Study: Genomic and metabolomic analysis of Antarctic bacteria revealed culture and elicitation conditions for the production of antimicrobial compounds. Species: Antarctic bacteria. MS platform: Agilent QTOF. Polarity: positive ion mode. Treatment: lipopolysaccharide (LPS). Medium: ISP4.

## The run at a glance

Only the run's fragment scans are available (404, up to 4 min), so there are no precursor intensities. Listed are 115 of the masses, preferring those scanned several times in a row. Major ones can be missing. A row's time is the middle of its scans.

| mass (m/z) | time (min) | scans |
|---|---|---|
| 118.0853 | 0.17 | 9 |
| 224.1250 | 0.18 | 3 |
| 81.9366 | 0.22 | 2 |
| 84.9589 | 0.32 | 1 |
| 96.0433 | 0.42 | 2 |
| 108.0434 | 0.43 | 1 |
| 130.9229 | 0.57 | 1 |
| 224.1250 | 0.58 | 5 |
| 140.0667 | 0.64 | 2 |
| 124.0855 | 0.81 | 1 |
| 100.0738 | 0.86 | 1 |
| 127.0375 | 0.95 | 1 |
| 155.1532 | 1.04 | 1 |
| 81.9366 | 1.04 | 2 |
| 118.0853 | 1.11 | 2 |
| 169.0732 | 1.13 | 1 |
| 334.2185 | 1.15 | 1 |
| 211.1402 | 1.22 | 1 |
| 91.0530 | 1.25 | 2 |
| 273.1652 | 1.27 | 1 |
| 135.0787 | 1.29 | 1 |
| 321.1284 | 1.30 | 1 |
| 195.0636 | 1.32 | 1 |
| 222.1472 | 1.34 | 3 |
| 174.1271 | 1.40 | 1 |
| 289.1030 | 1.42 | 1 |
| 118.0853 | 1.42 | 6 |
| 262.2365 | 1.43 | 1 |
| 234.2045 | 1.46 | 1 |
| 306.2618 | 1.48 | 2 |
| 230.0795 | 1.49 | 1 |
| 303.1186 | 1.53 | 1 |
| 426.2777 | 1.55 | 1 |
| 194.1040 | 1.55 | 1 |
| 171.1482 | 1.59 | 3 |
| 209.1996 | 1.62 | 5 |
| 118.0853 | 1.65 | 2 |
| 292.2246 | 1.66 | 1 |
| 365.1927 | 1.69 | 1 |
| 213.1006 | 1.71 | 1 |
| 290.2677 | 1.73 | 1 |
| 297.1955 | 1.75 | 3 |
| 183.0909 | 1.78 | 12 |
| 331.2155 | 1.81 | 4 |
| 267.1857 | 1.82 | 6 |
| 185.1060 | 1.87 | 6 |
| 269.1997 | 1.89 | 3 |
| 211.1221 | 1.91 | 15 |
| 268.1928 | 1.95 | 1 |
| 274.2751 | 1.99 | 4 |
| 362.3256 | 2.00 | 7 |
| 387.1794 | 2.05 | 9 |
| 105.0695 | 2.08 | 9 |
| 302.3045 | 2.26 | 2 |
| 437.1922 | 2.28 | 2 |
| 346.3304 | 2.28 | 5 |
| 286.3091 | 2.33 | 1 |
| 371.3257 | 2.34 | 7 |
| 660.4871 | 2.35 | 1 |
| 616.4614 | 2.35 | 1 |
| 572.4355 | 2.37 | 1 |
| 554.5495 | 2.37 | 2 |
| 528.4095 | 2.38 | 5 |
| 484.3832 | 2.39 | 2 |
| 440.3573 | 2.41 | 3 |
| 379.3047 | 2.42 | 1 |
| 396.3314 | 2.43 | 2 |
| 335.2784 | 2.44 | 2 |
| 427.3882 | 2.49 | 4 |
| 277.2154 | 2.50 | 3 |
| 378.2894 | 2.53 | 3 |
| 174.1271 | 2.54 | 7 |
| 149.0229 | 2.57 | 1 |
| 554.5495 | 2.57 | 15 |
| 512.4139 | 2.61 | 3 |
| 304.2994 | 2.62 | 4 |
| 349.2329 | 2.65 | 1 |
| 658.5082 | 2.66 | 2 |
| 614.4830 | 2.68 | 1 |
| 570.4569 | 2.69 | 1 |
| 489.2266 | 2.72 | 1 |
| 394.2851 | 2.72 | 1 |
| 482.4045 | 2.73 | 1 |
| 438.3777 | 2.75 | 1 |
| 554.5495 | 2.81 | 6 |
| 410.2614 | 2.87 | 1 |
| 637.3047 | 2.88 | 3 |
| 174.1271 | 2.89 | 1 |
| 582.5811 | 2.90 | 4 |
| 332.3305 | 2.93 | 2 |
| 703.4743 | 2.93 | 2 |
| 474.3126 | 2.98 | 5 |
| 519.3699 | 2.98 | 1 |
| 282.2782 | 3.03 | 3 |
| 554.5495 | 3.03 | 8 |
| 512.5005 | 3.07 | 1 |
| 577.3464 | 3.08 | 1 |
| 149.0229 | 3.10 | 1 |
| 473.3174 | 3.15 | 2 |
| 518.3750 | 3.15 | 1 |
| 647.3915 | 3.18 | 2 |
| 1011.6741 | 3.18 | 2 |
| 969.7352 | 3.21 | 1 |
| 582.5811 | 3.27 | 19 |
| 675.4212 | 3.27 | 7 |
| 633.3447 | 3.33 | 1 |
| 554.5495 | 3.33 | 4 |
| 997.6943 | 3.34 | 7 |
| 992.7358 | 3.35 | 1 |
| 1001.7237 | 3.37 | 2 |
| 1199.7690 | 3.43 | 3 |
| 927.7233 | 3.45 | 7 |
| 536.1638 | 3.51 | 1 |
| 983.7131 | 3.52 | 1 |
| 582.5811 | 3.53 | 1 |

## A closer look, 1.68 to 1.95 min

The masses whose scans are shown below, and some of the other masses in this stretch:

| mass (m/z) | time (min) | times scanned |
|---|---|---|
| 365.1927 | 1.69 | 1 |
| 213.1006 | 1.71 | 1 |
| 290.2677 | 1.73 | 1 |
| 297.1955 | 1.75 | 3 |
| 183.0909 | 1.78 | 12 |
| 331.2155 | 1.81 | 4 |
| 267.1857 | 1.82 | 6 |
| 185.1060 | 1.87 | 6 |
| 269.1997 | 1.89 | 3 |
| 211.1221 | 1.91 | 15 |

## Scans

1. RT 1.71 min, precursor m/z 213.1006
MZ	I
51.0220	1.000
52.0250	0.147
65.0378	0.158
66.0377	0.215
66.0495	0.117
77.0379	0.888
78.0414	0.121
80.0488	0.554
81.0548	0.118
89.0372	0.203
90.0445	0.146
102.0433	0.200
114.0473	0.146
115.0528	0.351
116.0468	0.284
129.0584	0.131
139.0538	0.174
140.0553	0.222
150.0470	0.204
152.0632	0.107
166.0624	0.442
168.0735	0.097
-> C13H13N2O+; most likely C13H12N2O as [M+H]+. No structure assigned. This scan alone may not settle the call. Estimated probability 0.77.
Peak assignments:
  51.0220 C4H3+
  65.0378 C5H5+
  77.0379 C6H5+
  80.0488 C5H6N+
  89.0372 C7H5+
  115.0528 C9H7+ (loss of C4H6N2O)
  139.0538 C11H7+ (loss of C2H6N2O)
Chance of each structure for C13H12N2O [M+H]+:
  (4-phenyldiazenylphenyl)methanol, OCc1ccc(N=Nc2ccccc2)cc1: 0.07
  2-methyl-4-phenyldiazenylphenol, Cc1cc(N=Nc2ccccc2)ccc1O: 0.07
  not listed: 0.86

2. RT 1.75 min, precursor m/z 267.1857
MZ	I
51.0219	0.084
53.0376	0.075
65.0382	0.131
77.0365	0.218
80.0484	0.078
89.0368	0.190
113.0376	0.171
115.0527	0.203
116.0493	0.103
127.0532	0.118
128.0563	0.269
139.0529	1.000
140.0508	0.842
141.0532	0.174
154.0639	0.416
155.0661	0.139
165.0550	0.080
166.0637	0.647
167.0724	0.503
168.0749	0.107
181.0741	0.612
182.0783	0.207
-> Likely calcium adduct ion: CaC14H29NO+. Estimated probability 0.55.

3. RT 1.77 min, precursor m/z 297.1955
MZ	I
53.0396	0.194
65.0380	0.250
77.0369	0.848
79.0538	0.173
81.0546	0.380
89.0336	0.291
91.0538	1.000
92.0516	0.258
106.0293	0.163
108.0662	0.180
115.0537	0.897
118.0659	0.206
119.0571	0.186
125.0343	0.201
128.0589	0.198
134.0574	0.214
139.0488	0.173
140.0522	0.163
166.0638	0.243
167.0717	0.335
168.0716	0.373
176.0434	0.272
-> Ion formula probably C19H25N2O+. Estimated probability 0.59.
Peak assignments:
  53.0396 C4H5+
  65.0380 C5H5+
  77.0369 C6H5+
  79.0538 C6H7+
  91.0538 C7H7+
  106.0293 C6H4NO+
  115.0537 C9H7+
  118.0659 C8H8N+
  166.0638 C12H8N+

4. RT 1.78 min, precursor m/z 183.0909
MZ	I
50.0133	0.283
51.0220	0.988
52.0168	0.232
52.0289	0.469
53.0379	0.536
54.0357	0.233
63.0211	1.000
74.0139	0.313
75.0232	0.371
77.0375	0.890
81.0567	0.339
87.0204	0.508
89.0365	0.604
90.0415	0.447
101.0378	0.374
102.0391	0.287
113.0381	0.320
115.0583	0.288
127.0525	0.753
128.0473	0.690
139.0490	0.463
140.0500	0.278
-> C12H11N2+; most likely C12H10N2 as [M+H]+. No structure assigned. Estimated probability 0.95.
Peak assignments:
  51.0220 C4H3+
  52.0168 C3H2N+
  53.0379 C4H5+
  77.0375 C6H5+
  101.0378 C8H5+ (loss of C4H6N2)
  113.0381 C9H5+ (loss of C3H6N2)
  127.0525 C10H7+ (loss of C2H4N2)
  140.0500 C10H6N+ (loss of C2H5N)
Chance of each structure for C12H10N2 [M+H]+:
  5,10-dihydrophenazine, c1ccc2c(c1)Nc1ccccc1N2: 0.20
  9H-carbazol-3-amine, Nc1ccc2[nH]c3ccccc3c2c1: 0.05
  not listed: 0.75

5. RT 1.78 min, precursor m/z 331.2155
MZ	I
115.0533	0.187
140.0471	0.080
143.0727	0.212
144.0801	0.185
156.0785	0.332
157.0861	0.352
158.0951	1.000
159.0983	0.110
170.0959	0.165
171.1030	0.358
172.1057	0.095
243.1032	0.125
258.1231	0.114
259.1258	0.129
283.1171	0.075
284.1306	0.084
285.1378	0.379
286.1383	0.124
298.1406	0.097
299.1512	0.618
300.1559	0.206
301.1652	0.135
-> Tentatively CN1C(=CC2=[N+](C)c3ccccc3C2(C)C)C(C)(C)c2ccccc21 (C23H27N2, [M]+). Much of the strong signal is not assigned to this ion.

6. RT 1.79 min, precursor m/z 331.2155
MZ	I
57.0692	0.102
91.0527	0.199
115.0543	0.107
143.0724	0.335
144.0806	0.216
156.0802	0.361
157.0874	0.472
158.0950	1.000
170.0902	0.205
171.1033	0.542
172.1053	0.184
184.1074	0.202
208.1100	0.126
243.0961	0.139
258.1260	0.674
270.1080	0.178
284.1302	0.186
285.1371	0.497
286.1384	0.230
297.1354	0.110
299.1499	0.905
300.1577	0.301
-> Tentatively CN1C(=CC2=[N+](C)c3ccccc3C2(C)C)C(C)(C)c2ccccc21 (C23H27N2, [M]+). Estimated probability 0.60.
Peak assignments:
  57.0692 C4H9+
  91.0527 C7H7+
  115.0543 C9H7+
  144.0806 C10H10N+
  156.0802 C11H10N+
  158.0950 C11H12N+
  208.1100 C15H14N+
  258.1260 C19H16N+ (loss of C4H11N)
Chance of each structure for C23H27N2 [M]+:
  CN1C(=CC2=[N+](C)c3ccccc3C2(C)C)C(C)(C)c2ccccc21: 0.60
  not listed: 0.40

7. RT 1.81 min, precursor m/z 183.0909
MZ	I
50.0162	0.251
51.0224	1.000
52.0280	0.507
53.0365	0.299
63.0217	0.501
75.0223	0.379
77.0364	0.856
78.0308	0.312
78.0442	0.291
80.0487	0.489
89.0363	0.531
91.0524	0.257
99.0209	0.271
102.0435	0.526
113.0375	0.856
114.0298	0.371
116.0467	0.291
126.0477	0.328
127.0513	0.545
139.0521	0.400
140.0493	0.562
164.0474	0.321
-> Ion formula C12H11N2+; adduct and structure open. This scan alone may not settle the call. Much of the strong signal is not assigned to this ion.

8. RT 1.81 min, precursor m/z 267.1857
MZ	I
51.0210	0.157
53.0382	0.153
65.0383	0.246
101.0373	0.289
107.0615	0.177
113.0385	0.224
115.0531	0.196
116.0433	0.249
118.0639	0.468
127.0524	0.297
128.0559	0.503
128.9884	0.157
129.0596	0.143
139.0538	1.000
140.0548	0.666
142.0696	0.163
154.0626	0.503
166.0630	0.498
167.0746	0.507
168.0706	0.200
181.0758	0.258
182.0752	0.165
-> Likely calcium adduct ion: CaC14H29NO+. Estimated probability 0.55.

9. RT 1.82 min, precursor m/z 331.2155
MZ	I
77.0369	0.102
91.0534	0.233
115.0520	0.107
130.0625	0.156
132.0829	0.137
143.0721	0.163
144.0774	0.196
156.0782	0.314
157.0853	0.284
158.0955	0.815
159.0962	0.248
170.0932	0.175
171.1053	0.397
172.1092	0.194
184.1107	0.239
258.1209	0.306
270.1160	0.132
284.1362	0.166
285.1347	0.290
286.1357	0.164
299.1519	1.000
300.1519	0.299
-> Ion formula probably C23H27N2+. This scan alone may not settle the call. Much of the strong signal is not assigned to this ion.

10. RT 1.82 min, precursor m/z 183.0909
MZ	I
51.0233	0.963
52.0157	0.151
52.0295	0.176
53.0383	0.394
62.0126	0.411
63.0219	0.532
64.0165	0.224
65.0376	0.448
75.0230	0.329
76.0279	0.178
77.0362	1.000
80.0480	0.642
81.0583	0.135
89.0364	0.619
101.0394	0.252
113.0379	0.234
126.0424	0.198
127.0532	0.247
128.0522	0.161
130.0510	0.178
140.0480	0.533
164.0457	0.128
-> C12H11N2+; most likely C12H10N2 as [M+H]+. No structure assigned. Estimated probability 0.95.
Peak assignments:
  51.0233 C4H3+
  53.0383 C4H5+
  63.0219 C5H3+
  64.0165 C4H2N+
  65.0376 C5H5+
  80.0480 C5H6N+
  101.0394 C8H5+ (loss of C4H6N2)
  113.0379 C9H5+ (loss of C3H6N2)
  127.0532 C10H7+ (loss of C2H4N2)
  140.0480 C10H6N+ (loss of C2H5N)

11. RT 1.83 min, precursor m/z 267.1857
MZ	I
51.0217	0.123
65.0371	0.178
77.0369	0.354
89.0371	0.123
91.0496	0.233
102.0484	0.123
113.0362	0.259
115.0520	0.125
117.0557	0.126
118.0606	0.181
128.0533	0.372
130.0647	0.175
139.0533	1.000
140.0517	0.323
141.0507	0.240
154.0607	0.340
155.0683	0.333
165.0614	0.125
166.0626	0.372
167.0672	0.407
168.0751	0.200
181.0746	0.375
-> Likely calcium adduct ion: CaC14H29NO+. Estimated probability 0.55.

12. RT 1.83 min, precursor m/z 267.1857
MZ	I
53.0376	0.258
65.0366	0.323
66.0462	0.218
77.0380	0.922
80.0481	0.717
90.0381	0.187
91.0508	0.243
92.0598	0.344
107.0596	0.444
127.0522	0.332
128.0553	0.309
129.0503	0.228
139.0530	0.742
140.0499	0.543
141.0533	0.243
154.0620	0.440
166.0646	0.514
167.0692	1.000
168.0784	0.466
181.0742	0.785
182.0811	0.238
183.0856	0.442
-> Likely calcium adduct ion: CaC14H29NO+. Estimated probability 0.55.

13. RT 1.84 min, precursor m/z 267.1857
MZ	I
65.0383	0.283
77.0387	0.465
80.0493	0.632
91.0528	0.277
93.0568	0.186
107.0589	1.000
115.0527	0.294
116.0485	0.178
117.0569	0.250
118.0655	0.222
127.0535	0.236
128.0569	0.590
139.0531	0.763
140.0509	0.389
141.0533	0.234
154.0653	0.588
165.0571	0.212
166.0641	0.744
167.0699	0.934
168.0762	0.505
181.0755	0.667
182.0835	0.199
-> Ion formula C18H23N2+; adduct and structure open. This scan alone may not settle the call. Estimated probability 0.93.
Peak assignments:
  65.0383 C5H5+
  77.0387 C6H5+
  80.0493 C5H6N+
  91.0528 C7H7+
  107.0589 C6H7N2+
  115.0527 C9H7+
  116.0485 C8H6N+
  118.0655 C8H8N+
  127.0535 C10H7+
  139.0531 C11H7+
  154.0653 C11H8N+
  166.0641 C12H8N+
  181.0755 C12H9N2+ (loss of C6H14)

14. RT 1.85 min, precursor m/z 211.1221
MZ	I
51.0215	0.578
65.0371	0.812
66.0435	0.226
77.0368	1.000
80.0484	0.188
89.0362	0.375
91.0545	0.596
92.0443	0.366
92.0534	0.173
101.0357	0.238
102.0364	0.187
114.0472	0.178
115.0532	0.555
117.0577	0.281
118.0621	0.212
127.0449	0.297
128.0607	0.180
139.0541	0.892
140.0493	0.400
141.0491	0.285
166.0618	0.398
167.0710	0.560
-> C14H15N2+; most likely C14H14N2 as [M+H]+. No structure assigned. Estimated probability 0.88.
Peak assignments:
  51.0215 C4H3+
  65.0371 C5H5+
  77.0368 C6H5+
  80.0484 C5H6N+
  91.0545 C7H7+
  115.0532 C9H7+ (loss of C5H8N2)
  139.0541 C11H7+ (loss of C3H8N2)
  140.0493 C10H6N+ (loss of C4H9N)
Chance of each structure for C14H14N2 [M+H]+:
  N,N-diphenylaziridin-1-amine, c1ccc(N(c2ccccc2)N2CC2)cc1: 0.07
  2-ethenyl-1,1-diphenylhydrazine, C=CNN(c1ccccc1)c1ccccc1: 0.05
  not listed: 0.88

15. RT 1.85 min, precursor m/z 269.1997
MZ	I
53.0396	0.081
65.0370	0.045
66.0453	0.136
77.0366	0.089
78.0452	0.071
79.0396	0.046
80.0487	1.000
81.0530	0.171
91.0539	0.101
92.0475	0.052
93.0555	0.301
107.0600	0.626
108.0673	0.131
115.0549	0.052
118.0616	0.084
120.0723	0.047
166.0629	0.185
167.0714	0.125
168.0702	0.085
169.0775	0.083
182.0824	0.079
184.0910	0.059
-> Likely 6PPD, CC(C)CC(C)Nc1ccc(Nc2ccccc2)cc1 (C18H24N2, [M+H]+). Estimated probability 0.87. Class: Organonitrogen compounds.
Peak assignments:
  53.0396 C4H5+
  65.0370 C5H5+
  80.0487 C5H6N+
  91.0539 C7H7+
  107.0600 C6H7N2+
  115.0549 C9H7+
Chance of each structure for C18H24N2 [M+H]+:
  6PPD, CC(C)CC(C)Nc1ccc(Nc2ccccc2)cc1: 0.87
  4-N-hexan-2-yl-1-N-phenylbenzene-1,4-diamine, CCCCC(C)Nc1ccc(Nc2ccccc2)cc1: 0.04
  not listed: 0.09

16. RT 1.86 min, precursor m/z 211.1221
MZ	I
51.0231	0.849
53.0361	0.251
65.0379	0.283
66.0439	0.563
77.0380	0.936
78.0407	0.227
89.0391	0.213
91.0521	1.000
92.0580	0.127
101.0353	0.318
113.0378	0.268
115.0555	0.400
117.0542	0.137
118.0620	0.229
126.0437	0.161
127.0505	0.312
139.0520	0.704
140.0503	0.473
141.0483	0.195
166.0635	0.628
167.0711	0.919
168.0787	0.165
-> C14H15N2+; most likely C14H14N2 as [M+H]+. No structure assigned. Estimated probability 0.88.
Peak assignments:
  51.0231 C4H3+
  65.0379 C5H5+
  77.0380 C6H5+
  89.0391 C7H5+
  113.0378 C9H5+ (loss of C5H10N2)
  115.0555 C9H7+ (loss of C5H8N2)
  140.0503 C10H6N+ (loss of C4H9N)
  166.0635 C12H8N+ (loss of C2H7N)
  168.0787 C12H10N+ (loss of C2H5N)
Chance of each structure for C14H14N2 [M+H]+:
  N,N-diphenylaziridin-1-amine, c1ccc(N(c2ccccc2)N2CC2)cc1: 0.07
  2-ethenyl-1,1-diphenylhydrazine, C=CNN(c1ccccc1)c1ccccc1: 0.05
  not listed: 0.88

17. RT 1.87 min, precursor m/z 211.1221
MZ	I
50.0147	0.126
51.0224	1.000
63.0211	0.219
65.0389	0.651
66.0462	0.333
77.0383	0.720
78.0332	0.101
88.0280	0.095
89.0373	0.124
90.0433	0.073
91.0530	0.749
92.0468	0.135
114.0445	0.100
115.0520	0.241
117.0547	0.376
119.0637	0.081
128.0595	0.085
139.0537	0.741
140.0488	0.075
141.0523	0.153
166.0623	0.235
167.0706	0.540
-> C14H15N2+; most likely C14H14N2 as [M+H]+. No structure assigned. Estimated probability 0.88.
Peak assignments:
  51.0224 C4H3+
  63.0211 C5H3+
  65.0389 C5H5+
  77.0383 C6H5+
  78.0332 C5H4N+
  89.0373 C7H5+
  91.0530 C7H7+
  139.0537 C11H7+ (loss of C3H8N2)
  140.0488 C10H6N+ (loss of C4H9N)
Chance of each structure for C14H14N2 [M+H]+:
  N,N-diphenylaziridin-1-amine, c1ccc(N(c2ccccc2)N2CC2)cc1: 0.07
  2-ethenyl-1,1-diphenylhydrazine, C=CNN(c1ccccc1)c1ccccc1: 0.05
  not listed: 0.88

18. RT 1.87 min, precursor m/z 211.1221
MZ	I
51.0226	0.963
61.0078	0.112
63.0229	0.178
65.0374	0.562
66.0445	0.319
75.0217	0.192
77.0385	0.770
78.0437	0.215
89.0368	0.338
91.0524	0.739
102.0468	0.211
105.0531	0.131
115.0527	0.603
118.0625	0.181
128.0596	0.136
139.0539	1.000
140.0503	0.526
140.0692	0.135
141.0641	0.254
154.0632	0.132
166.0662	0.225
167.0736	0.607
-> C14H15N2+; most likely C14H14N2 as [M+H]+. No structure assigned. Estimated probability 0.88.
Peak assignments:
  51.0226 C4H3+
  63.0229 C5H3+
  65.0374 C5H5+
  77.0385 C6H5+
  89.0368 C7H5+
  91.0524 C7H7+
  115.0527 C9H7+ (loss of C5H8N2)
  139.0539 C11H7+ (loss of C3H8N2)
  140.0503 C10H6N+ (loss of C4H9N)
  154.0632 C11H8N+ (loss of C3H7N)
  166.0662 C12H8N+ (loss of C2H7N)
Chance of each structure for C14H14N2 [M+H]+:
  N,N-diphenylaziridin-1-amine, c1ccc(N(c2ccccc2)N2CC2)cc1: 0.07
  2-ethenyl-1,1-diphenylhydrazine, C=CNN(c1ccccc1)c1ccccc1: 0.05
  not listed: 0.88

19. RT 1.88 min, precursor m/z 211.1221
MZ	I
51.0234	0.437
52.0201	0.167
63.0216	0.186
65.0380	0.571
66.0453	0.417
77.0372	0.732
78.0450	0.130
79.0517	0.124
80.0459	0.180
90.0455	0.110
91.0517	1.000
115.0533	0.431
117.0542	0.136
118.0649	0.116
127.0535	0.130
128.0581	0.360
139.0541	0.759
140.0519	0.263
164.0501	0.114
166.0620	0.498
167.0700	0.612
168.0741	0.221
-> C14H15N2+; most likely C14H14N2 as [M+H]+. No structure assigned. Estimated probability 0.88.
Peak assignments:
  51.0234 C4H3+
  63.0216 C5H3+
  65.0380 C5H5+
  77.0372 C6H5+
  115.0533 C9H7+ (loss of C5H8N2)
  118.0649 C8H8N+ (loss of C6H7N)
  127.0535 C10H7+ (loss of C4H8N2)
  139.0541 C11H7+ (loss of C3H8N2)
Chance of each structure for C14H14N2 [M+H]+:
  N,N-diphenylaziridin-1-amine, c1ccc(N(c2ccccc2)N2CC2)cc1: 0.07
  2-ethenyl-1,1-diphenylhydrazine, C=CNN(c1ccccc1)c1ccccc1: 0.05
  not listed: 0.88

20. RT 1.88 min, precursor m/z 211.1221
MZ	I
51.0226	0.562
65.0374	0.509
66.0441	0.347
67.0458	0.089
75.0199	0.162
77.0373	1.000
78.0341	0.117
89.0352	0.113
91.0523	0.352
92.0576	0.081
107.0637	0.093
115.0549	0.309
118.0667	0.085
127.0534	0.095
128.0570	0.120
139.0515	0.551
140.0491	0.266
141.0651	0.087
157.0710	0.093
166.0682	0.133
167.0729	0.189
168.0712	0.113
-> C14H15N2+; most likely C14H14N2 as [M+H]+. No structure assigned. Estimated probability 0.87.
Peak assignments:
  51.0226 C4H3+
  65.0374 C5H5+
  77.0373 C6H5+
  78.0341 C5H4N+
  91.0523 C7H7+
  115.0549 C9H7+ (loss of C5H8N2)
  127.0534 C10H7+ (loss of C4H8N2)
  140.0491 C10H6N+ (loss of C4H9N)
Chance of each structure for C14H14N2 [M+H]+:
  N,N-diphenylaziridin-1-amine, c1ccc(N(c2ccccc2)N2CC2)cc1: 0.07
  2-ethenyl-1,1-diphenylhydrazine, C=CNN(c1ccccc1)c1ccccc1: 0.05
  not listed: 0.88

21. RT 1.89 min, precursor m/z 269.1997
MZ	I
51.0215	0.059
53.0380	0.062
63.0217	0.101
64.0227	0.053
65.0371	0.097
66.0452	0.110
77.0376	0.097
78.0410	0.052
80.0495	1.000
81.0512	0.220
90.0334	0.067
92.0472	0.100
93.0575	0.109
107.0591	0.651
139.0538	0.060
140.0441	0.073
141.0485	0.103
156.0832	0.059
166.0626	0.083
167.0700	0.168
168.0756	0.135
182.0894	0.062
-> Likely 6PPD, CC(C)CC(C)Nc1ccc(Nc2ccccc2)cc1 (C18H24N2, [M+H]+). Estimated probability 0.86. Class: Organonitrogen compounds.
Peak assignments:
  51.0215 C4H3+
  53.0380 C4H5+
  63.0217 C5H3+
  65.0371 C5H5+
  77.0376 C6H5+ phenyl
  80.0495 C5H6N+
  90.0334 C6H4N+
  107.0591 C6H7N2+
  139.0538 C11H7+
Chance of each structure for C18H24N2 [M+H]+:
  6PPD, CC(C)CC(C)Nc1ccc(Nc2ccccc2)cc1: 0.86
  4-N-hexan-2-yl-1-N-phenylbenzene-1,4-diamine, CCCCC(C)Nc1ccc(Nc2ccccc2)cc1: 0.04
  not listed: 0.10

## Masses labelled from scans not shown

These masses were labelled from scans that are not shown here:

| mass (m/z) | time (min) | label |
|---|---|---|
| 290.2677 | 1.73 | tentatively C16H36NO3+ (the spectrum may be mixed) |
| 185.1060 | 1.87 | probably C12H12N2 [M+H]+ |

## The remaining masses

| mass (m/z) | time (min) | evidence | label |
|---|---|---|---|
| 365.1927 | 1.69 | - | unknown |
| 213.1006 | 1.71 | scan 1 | probably C13H12N2O [M+H]+ |
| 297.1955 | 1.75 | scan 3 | tentatively C19H25N2O+ |
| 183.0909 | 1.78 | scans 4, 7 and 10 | probably C12H10N2 [M+H]+ |
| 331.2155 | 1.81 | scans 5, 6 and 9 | tentatively CN1C(=CC2=[N+](C)c3ccccc3C2(C)C)C(C)(C)c2ccccc21, C23H27N2 [M]+ (the spectrum may be mixed), usually a lab contaminant |
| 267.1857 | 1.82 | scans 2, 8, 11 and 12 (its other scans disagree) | probably a calcium adduct ion |
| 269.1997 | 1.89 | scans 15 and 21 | likely 6PPD, C18H24N2 [M+H]+, usually a lab contaminant |
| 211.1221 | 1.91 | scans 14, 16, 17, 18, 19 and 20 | probably C14H14N2 [M+H]+ |